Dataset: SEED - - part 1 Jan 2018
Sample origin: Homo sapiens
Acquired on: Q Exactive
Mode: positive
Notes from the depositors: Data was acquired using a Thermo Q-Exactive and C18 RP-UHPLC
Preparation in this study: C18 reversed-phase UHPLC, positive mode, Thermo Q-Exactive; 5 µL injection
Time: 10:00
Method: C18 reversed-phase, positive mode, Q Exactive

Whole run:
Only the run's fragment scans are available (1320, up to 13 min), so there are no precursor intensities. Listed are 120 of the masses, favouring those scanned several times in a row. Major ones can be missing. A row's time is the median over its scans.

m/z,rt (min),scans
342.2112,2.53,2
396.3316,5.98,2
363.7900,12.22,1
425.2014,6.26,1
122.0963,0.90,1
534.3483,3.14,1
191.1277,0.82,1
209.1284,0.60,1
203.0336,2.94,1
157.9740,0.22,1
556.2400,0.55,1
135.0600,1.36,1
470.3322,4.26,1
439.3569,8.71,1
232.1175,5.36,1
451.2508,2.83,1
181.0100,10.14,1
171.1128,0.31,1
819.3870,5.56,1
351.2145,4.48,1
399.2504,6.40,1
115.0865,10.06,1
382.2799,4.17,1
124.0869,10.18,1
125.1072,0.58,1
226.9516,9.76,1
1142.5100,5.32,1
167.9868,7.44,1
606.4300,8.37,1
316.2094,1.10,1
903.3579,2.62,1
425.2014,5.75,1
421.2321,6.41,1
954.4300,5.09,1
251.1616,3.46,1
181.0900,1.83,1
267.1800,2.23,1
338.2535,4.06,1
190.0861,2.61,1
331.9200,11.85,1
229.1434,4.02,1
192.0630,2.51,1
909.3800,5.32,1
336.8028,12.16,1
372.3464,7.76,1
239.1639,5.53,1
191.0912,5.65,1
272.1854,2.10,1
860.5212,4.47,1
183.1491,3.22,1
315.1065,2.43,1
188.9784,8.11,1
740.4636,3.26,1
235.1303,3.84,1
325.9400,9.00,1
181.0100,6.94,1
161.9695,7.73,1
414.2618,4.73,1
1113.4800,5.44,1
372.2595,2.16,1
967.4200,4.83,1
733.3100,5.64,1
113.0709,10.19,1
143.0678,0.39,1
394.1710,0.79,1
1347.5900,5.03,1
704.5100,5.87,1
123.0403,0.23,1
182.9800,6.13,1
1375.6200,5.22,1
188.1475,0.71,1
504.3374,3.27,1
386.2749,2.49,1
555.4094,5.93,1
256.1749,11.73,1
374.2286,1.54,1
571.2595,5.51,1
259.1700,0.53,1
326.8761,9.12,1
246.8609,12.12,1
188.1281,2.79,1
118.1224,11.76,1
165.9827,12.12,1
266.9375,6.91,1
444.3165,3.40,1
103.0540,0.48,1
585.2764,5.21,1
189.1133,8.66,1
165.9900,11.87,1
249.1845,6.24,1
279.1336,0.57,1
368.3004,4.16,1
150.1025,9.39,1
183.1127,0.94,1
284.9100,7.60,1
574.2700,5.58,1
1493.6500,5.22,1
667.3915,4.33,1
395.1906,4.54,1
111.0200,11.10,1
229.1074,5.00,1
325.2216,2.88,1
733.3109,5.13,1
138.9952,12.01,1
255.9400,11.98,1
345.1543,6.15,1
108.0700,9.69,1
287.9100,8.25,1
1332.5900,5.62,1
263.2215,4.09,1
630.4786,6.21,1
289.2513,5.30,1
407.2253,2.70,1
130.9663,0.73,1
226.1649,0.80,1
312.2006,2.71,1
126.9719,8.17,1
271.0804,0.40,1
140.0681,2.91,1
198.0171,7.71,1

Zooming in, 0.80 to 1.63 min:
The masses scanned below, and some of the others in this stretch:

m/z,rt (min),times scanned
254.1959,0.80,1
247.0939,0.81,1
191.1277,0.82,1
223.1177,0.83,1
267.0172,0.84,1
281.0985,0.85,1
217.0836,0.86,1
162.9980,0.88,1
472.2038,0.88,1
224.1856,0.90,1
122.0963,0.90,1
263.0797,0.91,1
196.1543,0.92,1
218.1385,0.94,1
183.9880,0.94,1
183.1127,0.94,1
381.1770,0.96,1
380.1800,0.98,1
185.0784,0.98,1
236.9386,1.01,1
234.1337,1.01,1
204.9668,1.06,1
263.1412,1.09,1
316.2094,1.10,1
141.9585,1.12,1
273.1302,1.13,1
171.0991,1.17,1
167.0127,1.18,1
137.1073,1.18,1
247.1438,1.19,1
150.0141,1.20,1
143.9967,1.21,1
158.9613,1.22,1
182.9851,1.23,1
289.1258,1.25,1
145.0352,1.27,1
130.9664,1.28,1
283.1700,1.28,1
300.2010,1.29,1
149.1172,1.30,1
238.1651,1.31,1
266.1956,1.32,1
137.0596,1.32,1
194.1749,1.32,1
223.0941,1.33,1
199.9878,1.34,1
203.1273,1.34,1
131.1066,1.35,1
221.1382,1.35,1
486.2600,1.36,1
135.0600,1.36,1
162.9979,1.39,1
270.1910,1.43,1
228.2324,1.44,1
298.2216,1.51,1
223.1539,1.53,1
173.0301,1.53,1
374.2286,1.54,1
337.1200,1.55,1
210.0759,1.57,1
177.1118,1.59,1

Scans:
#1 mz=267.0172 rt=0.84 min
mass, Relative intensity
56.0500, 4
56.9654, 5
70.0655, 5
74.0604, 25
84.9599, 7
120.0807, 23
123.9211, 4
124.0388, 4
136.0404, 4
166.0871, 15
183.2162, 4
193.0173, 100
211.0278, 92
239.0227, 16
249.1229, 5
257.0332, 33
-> Likely metal adduct ion.

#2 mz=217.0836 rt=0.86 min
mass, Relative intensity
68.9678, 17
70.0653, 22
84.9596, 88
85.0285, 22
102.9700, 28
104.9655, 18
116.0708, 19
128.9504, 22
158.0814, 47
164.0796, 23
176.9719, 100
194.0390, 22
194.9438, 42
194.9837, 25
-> Fragments with one fitting formula: 158.0814 C7H12NO3+, 116.0708 C5H10NO2+, 85.0285 C4H5O2+, 70.0653 C4H8N+. Possible markers: 70.0653 (proline immonium). Formula: undetermined. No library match.

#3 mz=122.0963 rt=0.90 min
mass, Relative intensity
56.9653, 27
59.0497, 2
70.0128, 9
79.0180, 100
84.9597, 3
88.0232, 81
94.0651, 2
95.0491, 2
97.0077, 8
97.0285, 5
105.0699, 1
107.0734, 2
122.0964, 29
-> Tentative composition C8H12N+. The call may need more than this one scan. Much of the strong signal is not assigned to this ion.

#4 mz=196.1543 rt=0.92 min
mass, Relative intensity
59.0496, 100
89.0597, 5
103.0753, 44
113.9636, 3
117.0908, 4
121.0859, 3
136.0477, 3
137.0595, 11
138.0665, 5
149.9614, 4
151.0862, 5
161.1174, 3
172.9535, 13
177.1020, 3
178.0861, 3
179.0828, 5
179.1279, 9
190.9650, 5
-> Likely 2-(2-(2-ethoxyethoxy)ethoxy)ethanol, COCCOCCOCCOC or a close isomer (C8H18O4, [M+NH4]+). Class: Organooxygen compounds.
Ranked candidates for C8H18O4 [M+NH4]+: 2-(2-(2-ethoxyethoxy)ethoxy)ethanol, COCCOCCOCCOC, p=49%; 1-[2-(2-methoxyethoxy)ethoxy]propan-2-ol, COCCOCCOCC(C)O, p=4%; none of these, p=47%

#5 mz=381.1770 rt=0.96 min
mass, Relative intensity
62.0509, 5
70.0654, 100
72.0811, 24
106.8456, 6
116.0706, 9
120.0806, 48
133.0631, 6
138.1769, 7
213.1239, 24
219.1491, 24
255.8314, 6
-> Ion C17H25N4O6+, likely [M+H]+ of C17H24N4O6; structure open. Class: Polypeptides. A better scan would help confirm this.
Ranked candidates for C17H24N4O6 [M+H]+: O=C1CCC(C(=O)NCC(=O)N2CCCC2C(=O)N2CCCC2C(=O)O)N1 (in silico), p=16%; none of these, p=84%

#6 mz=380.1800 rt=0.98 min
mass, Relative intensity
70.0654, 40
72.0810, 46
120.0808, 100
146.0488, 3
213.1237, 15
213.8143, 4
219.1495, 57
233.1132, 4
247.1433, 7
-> [M+H]+ of C18H25N3O6; a weak lead is Val-Phe-Asp, CC(C)C(N)C(=O)NC(Cc1ccccc1)C(=O)NC(CC(=O)O)C(=O)O or something close to it.

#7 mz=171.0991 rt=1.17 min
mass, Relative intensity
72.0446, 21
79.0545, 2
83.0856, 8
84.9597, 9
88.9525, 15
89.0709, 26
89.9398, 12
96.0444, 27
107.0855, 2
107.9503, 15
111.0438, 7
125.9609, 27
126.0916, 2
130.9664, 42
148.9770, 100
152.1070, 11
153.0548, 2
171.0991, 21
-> Ion formula C7H16NaO3+; adduct and structure open. Another ion of the same compound would help confirm this. Much of the strong signal is not assigned to this ion.

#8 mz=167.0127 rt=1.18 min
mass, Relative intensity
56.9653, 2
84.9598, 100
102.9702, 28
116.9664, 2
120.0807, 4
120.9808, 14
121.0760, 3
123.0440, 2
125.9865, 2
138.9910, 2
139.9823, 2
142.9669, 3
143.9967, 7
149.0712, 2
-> Likely inorganic or metal-containing ion.

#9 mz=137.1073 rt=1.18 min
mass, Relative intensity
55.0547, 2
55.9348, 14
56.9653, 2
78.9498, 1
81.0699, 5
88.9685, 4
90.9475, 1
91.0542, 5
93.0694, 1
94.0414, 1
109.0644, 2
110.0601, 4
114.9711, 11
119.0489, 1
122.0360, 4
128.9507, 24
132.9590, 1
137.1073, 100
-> Tentative composition C8H13N2+. The call may need more than this one scan.

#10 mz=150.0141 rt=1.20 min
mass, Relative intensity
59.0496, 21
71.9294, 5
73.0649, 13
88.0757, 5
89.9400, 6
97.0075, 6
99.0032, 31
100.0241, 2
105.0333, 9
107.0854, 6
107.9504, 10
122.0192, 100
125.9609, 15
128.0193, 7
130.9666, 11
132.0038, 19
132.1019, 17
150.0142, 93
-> Precursor loses H2O to 132.0038, CO to 122.0192. Formula: undetermined. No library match.

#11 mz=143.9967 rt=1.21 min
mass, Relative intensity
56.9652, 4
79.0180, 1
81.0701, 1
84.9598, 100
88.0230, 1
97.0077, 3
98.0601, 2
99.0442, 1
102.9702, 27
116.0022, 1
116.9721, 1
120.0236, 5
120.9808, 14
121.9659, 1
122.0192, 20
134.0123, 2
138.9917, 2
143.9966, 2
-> Likely inorganic or metal-containing ion.

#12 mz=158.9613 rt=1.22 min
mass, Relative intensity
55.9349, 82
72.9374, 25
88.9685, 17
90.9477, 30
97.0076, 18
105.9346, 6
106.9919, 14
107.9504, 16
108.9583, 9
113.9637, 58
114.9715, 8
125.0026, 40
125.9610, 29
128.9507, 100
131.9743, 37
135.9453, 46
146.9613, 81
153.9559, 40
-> Likely salt cluster ion.

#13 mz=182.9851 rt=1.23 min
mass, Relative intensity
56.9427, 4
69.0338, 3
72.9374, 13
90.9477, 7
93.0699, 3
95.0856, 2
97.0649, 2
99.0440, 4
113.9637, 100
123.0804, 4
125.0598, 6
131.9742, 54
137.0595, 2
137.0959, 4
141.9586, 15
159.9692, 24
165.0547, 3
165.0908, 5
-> Reads as iron adduct ion (FeC5H7N2O2+).

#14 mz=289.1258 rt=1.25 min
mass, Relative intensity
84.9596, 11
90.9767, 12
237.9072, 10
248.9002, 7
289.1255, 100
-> Likely inorganic or metal-containing ion.

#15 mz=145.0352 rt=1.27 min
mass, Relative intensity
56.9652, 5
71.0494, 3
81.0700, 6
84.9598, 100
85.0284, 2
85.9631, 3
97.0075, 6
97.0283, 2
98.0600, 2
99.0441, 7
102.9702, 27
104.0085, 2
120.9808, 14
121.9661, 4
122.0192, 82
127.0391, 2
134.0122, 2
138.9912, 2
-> Fragments with one fitting formula: 99.0441 C5H7O2+. Formula: undetermined. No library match.

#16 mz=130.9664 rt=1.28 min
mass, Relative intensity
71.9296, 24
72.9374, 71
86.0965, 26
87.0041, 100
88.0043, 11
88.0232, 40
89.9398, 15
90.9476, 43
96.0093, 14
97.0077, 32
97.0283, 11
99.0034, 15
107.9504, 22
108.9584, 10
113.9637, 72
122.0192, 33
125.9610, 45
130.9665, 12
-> Reads as iron adduct ion (FeC2H5NO2+).

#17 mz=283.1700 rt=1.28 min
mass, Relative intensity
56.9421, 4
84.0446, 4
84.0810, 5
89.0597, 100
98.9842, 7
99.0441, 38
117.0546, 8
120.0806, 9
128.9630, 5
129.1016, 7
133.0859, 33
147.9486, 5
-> Fragments with one fitting formula: 133.0859 C6H13O3+, 120.0806 C8H10N+, 99.0441 C5H7O2+, 89.0597 C4H9O2+, 84.0810 C5H10N+. Possible markers: 133.0859 (polyethylene glycol unit), 89.0597 (polyethylene glycol unit). Formula: undetermined. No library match.

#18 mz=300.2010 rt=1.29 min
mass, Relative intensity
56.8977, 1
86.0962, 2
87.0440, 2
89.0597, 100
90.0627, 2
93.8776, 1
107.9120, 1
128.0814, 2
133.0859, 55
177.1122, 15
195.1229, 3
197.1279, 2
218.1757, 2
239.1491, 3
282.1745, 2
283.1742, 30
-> Precursor loses NH3 to 283.1742. [M+NH4]+ of C12H26O7; best candidate, uncertain: Hexaethylene glycol, OCCOCCOCCOCCOCCOCCO. Class: Organooxygen compounds.
Ranked candidates for C12H26O7 [M+NH4]+: Hexaethylene glycol, OCCOCCOCCOCCOCCOCCO, p=53%; none of these, p=47%

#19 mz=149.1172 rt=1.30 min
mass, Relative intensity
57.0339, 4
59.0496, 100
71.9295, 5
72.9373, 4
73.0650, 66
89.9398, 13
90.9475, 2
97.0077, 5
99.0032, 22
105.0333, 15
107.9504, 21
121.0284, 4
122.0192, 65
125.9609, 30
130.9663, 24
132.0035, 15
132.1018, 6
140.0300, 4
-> Ion C7H17O3+, likely [M+H]+ of C7H16O3; structure open.

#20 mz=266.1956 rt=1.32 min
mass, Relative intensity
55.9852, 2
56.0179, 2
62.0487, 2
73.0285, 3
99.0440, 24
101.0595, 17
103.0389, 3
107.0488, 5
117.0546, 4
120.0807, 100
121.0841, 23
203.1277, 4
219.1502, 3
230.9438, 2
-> Tentative composition C12H28NO5+. A better scan would help confirm this.

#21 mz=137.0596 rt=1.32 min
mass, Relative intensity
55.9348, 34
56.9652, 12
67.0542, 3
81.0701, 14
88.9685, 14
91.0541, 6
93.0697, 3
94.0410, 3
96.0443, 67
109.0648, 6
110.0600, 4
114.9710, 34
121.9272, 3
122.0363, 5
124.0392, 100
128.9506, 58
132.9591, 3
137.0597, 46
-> Tentative composition C8H9O2+. Much of the strong signal is not assigned to this ion.

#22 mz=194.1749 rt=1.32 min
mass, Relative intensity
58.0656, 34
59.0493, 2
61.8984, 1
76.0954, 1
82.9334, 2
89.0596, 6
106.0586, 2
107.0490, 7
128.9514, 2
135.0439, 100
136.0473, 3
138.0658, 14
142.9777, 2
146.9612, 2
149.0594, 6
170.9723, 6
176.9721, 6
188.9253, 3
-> Tentative composition C9H24NO3+. The call may need more than this one scan.

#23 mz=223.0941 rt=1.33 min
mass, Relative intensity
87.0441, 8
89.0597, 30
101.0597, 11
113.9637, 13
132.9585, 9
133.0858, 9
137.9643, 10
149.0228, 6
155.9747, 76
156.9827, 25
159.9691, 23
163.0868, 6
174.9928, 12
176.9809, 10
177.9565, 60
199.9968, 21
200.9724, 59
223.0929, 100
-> Tentative composition C10H16NaO4+. Another ion of the same compound would help confirm this. Much of the strong signal is not assigned to this ion.

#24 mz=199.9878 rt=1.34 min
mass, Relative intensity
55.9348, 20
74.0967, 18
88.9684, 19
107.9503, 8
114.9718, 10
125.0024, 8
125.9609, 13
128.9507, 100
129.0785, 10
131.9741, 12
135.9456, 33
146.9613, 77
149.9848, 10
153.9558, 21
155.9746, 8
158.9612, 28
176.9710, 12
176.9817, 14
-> Likely inorganic or metal-containing ion.

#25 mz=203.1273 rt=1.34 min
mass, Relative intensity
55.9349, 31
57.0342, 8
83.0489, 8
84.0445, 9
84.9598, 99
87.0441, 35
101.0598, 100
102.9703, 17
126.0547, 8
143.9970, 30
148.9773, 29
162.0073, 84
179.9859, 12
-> Tentative composition C10H19O4+. Much of the strong signal is not assigned to this ion.

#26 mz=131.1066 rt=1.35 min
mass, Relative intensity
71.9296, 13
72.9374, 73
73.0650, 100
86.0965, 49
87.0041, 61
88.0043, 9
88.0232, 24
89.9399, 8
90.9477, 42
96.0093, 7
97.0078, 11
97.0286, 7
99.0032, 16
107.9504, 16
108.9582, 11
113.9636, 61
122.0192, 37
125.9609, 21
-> Fragments with one fitting formula: 86.0965 C5H12N+, 73.0650 C4H9O+. Possible markers: 86.0965 (leucine or isoleucine immonium). Formula: undetermined. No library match.

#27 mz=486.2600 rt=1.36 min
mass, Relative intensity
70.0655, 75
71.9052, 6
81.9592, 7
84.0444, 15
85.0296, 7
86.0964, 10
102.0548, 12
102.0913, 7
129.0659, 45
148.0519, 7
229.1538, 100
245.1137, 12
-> Fragments with one fitting formula: 129.0659 C5H9N2O2+, 102.0548 C4H8NO2+, 86.0964 C5H12N+, 84.0444 C4H6NO+, 70.0655 C4H8N+. Possible markers: 70.0655 (proline immonium). Formula: undetermined. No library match.

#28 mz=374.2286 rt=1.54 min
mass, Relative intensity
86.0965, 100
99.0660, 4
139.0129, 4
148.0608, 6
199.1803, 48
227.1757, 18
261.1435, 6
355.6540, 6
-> [M+H]+ of C17H31N3O6; a weak lead is Ile-Ile-Glu, CCC(C)C(N)C(=O)NC(C(=O)NC(CCC(=O)O)C(=O)O)C(C)CC or something close to it.
Ranked candidates for C17H31N3O6 [M+H]+: Ile-Ile-Glu, CCC(C)C(N)C(=O)NC(C(=O)NC(CCC(=O)O)C(=O)O)C(C)CC, p=12%; Leu-Leu-Glu, CC(C)CC(N)C(=O)NC(CC(C)C)C(=O)NC(CCC(=O)O)C(=O)O, p=10%; Ile-Leu-Glu, CCC(C)C(N)C(=O)NC(CC(C)C)C(=O)NC(CCC(=O)O)C(=O)O, p=7%; Leu-Ile-Glu, CCC(C)C(NC(=O)C(N)CC(C)C)C(=O)NC(CCC(=O)O)C(=O)O, p=5%; none of these, p=66%

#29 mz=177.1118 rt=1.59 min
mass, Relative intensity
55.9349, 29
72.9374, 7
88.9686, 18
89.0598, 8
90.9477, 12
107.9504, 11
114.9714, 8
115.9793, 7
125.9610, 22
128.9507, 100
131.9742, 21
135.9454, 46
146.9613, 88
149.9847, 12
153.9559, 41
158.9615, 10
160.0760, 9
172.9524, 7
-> Likely inorganic or metal-containing ion.

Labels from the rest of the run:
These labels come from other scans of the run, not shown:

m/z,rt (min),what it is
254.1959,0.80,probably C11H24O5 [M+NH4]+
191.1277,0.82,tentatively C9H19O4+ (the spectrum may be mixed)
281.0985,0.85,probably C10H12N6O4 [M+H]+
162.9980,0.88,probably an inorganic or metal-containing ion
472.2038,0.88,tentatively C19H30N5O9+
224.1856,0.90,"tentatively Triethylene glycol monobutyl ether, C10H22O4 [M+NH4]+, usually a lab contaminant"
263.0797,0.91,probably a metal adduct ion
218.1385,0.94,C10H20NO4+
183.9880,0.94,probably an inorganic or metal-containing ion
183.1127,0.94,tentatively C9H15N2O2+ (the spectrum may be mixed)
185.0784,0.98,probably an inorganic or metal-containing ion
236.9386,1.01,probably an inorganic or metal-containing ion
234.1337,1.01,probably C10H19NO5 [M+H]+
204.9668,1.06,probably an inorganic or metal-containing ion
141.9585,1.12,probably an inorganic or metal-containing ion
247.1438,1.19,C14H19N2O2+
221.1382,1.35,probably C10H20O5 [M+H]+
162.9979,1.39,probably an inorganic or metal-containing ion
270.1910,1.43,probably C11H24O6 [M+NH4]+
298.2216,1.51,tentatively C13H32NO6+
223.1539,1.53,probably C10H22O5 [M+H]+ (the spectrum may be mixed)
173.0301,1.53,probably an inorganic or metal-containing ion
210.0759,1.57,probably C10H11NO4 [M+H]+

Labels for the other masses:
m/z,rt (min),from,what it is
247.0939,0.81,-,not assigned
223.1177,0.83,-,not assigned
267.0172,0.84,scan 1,probably a metal adduct ion
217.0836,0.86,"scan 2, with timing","probably [M+K]+ of the molecule that gives 196.1543 (likely 2-(2-(2-ethoxyethoxy)ethoxy)ethanol or an isomer), usually a lab contaminant"
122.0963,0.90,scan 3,tentatively C8H12N+ (the spectrum may be mixed)
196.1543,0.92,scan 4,"likely 2-(2-(2-ethoxyethoxy)ethoxy)ethanol or an isomer, C8H18O4 [M+NH4]+, usually a lab contaminant"
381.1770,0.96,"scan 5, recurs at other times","probably C17H24N4O6 [M+H]+ (perhaps background, or a peak's tail)"
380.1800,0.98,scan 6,"tentatively Val-Phe-Asp or an isomer, C18H25N3O6 [M+H]+"
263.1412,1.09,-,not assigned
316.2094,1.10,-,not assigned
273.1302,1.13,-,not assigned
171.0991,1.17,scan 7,probably C7H16NaO3+ (the spectrum may be mixed)
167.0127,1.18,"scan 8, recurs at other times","probably an inorganic or metal-containing ion (perhaps background, or a peak's tail)"
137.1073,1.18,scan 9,tentatively C8H13N2+
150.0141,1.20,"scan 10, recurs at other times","not assigned (perhaps background, or a peak's tail)"
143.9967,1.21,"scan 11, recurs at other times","probably an inorganic or metal-containing ion (perhaps background, or a peak's tail)"
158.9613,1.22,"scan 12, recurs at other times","probably a salt cluster ion (perhaps background, or a peak's tail)"
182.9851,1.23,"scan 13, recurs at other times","probably an iron adduct ion (perhaps background, or a peak's tail)"
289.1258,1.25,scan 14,probably an inorganic or metal-containing ion
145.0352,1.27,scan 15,not assigned
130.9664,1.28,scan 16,probably an iron adduct ion
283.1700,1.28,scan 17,not assigned
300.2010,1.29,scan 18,"tentatively Hexaethylene glycol, C12H26O7 [M+NH4]+, usually a lab contaminant"
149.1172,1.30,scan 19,probably C7H16O3 [M+H]+
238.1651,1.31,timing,probably [M+NH4]+ of the molecule that gives 221.1382 (C10H20O5)
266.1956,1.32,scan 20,tentatively C12H28NO5+
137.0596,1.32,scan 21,tentatively C8H9O2+ (the spectrum may be mixed)
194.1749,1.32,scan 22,tentatively C9H24NO3+
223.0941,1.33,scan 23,tentatively C10H16NaO4+ (the spectrum may be mixed)
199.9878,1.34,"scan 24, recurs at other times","probably an inorganic or metal-containing ion (perhaps background, or a peak's tail)"
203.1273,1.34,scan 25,tentatively C10H19O4+ (the spectrum may be mixed)
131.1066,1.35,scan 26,not assigned
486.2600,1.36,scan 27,not assigned
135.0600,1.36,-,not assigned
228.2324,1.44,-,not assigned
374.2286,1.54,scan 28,"tentatively Ile-Ile-Glu or an isomer, C17H31N3O6 [M+H]+"
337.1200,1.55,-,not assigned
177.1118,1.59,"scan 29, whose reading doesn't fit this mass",not assigned

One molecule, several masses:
- At 0.92 min, 2 masses probably come from one molecule, likely 2-(2-(2-ethoxyethoxy)ethoxy)ethanol or an isomer (C8H18O4), usually a lab contaminant: 196.1543 [M+NH4]+ and 217.0836 [M+K]+.
- At 1.35 min, 2 masses probably come from one molecule, C10H20O5: 221.1382 [M+H]+ and 238.1651 [M+NH4]+.